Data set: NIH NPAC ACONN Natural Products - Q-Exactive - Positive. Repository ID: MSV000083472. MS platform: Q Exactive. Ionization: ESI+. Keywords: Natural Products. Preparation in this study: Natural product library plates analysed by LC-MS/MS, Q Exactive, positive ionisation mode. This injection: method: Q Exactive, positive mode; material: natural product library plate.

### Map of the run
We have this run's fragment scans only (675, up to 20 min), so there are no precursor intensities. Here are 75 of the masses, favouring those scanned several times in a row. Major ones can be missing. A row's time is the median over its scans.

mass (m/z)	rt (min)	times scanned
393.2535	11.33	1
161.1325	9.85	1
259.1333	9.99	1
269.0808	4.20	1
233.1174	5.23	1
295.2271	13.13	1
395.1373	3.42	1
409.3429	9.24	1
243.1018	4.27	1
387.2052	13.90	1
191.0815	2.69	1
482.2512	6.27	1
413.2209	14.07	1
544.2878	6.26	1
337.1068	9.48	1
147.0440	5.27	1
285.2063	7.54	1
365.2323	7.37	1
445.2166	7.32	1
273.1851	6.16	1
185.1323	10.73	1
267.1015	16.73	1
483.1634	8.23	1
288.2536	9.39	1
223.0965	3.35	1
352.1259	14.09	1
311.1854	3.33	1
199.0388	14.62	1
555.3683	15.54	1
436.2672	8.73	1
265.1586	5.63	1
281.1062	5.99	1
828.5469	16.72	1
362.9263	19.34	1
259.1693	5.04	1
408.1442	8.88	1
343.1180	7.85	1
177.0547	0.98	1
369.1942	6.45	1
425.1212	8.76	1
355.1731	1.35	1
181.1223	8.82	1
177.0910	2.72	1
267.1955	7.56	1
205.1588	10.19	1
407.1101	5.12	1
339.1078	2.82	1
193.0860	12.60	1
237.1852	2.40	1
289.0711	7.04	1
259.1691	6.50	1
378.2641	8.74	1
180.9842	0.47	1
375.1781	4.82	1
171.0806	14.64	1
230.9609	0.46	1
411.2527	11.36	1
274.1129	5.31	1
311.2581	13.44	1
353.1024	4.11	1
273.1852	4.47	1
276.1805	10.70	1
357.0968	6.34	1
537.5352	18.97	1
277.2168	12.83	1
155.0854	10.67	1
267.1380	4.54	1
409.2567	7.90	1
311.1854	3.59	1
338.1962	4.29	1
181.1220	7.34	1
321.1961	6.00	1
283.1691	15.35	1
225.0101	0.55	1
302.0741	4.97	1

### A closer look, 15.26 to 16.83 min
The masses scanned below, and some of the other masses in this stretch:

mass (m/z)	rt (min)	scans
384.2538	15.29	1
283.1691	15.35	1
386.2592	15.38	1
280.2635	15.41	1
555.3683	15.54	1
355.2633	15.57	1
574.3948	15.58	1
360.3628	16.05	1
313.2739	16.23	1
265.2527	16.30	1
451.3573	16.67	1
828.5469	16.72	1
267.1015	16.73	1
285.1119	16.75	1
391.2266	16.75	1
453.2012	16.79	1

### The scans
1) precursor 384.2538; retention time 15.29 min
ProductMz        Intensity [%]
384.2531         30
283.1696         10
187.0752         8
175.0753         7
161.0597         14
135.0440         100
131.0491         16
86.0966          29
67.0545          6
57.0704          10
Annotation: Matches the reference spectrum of guineensine. Formula C24H33NO3, ion [M+H]+, structure CC(C)CNC(=O)C=CC=CCCCCCCC=Cc1ccc2c(c1)OCO2. Branching and double-bond position are not determined by this spectrum. Belongs to Organoheterocyclic compounds / Benzodioxoles.

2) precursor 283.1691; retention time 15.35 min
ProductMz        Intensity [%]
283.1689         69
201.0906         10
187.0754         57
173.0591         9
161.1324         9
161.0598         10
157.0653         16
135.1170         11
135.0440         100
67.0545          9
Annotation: The ion is C19H23O2+. Confidence 0.99.
Candidates for C19H24O3 [M+H-H2O]+, with the chance of each: CC12CCC3c4cc5c(cc4CCC3C1CCC2O)OCO5 (9%); CC12CCC3c4ccc(O)c(C=O)c4CCC3C1CCC2O (5%); not listed (86%)

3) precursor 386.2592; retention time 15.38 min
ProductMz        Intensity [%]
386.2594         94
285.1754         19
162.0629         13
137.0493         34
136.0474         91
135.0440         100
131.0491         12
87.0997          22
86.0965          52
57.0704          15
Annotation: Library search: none. No confident formula. Small ions: 86.0965 C5H12N+, 57.0704 C4H9+. Possible markers: 86.0965 (leucine or isoleucine immonium).

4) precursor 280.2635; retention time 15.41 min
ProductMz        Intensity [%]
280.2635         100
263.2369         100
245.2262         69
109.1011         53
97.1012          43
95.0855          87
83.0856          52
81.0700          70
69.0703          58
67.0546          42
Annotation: A weak lead: FA 18:2 amide, C18H33NO, [M+H]+. Confidence 0.66.

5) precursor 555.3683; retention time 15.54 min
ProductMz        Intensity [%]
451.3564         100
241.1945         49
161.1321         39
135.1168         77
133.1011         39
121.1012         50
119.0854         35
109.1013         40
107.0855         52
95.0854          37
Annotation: The ion is C34H51O6+. Confidence 0.99. Likely class: Prenol lipids.

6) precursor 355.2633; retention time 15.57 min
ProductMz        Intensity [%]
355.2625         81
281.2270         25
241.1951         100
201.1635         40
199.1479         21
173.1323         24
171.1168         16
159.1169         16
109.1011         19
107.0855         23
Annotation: The ion is C24H35O2+. Confidence 1.00.
Candidates for C24H38O4 [M+H-2H2O]+, with the chance of each: Apocholic acid, CC(CCC(=O)O)C1CCC2=C3CCC4CC(O)CCC4(C)C3CC(O)C21C (19%); CC1=CC2CC(C)=C(CCC3(C)CCC(C(C)C(=O)O)OO3)C(C)(C)C2CC1 (8%); not listed (73%)

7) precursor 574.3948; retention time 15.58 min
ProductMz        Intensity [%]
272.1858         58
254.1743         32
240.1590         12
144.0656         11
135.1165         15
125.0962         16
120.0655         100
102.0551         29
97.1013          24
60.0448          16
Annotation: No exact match. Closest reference: 3-hydroxy-2-[3-[3-(3-hydroxy-6-methylheptanoyl)oxy-6-methylheptanoyl]oxy-8-methylnonanoyl]amino]propanoic acid, CC(C)CCCCC(CC(=O)NC(CO)C(=O)O)OC(=O)CC(CCC(C)C)OC(=O)CC(O)CCC(C)C ([M+H]+ 560.3793), shifted by +14.0157 (+CH2). So [M+H]+ of C30H55NO9. The link is tentative.

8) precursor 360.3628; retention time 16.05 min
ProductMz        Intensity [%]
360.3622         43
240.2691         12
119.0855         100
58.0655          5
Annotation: The ion is C25H46N+. Confidence 1.00. Likely class: Benzene and substituted derivatives.

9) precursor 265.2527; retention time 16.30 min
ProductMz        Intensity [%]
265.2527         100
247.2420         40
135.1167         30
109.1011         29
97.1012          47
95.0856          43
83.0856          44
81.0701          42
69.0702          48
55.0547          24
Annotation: The ion is C18H33O+. Confidence 1.00. Likely class: Fatty Acyls.

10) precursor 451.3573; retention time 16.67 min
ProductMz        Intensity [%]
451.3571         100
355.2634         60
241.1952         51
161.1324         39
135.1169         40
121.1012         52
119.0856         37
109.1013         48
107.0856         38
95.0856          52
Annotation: The ion is C31H47O2+. Confidence 1.00. Likely class: Prenol lipids.

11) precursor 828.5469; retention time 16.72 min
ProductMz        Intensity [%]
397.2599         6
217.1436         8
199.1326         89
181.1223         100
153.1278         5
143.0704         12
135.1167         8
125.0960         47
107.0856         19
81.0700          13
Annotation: Ion C44H78NO13+, likely [M+NH4]+ of C44H74O13; structure open. Confidence 0.95. Likely class: Carboxylic acids and derivatives.

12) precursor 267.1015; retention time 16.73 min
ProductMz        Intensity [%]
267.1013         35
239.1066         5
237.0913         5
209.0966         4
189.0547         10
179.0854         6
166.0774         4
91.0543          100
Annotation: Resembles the [M+H]+ spectrum of 3-[2-(phenylmethoxy)phenyl]prop-2-enoic acid (O=C(O)C=Cc1ccccc1OCc1ccccc1, m/z 255.1016); the precursor differs by +C. So [M+H]+ of C17H14O3. The link is tentative.

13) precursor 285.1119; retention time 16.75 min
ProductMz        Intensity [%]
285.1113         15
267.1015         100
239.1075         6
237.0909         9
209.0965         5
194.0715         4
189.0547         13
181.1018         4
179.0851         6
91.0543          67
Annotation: Ion C17H17O4+, likely [M+H]+ of C17H16O4; structure open. Confidence 0.97.

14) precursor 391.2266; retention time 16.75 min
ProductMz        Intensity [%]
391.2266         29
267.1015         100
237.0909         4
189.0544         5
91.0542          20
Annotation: The ion is C26H31O3+. Confidence 0.97. Likely class: Stilbenes.

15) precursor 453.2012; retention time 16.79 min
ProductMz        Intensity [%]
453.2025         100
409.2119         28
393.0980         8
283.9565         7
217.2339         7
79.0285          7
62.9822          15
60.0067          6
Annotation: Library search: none. No confident formula. Mass differences fit CO2 to 409.2119. Small ions: 79.0285 C4H3N2+.

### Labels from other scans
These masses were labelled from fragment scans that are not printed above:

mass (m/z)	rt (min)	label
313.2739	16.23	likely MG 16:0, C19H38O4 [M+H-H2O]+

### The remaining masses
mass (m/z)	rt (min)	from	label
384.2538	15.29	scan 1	putatively guineensine or an isomer, C24H33NO3 [M+H]+
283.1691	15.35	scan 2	C19H23O2+
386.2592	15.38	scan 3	unknown
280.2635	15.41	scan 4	tentatively FA 18:2 amide, C18H33NO [M+H]+
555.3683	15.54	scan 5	C34H51O6+
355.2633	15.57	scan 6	C24H35O2+
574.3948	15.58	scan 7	probably C30H55NO9 [M+H]+
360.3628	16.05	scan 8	C25H46N+
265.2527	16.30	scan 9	C18H33O+
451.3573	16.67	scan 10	C31H47O2+
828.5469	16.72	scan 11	probably C44H74O13 [M+NH4]+
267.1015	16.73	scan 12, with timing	probably [M+H-H2O]+ of the molecule that gives 285.1119 (C17H16O4)
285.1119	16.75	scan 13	probably C17H16O4 [M+H]+
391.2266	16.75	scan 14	C26H31O3+
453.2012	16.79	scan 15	unknown

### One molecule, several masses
- At 16.75 min, 2 masses probably come from one molecule, C17H16O4: 285.1119 [M+H]+ and 267.1015 [M+H-H2O]+.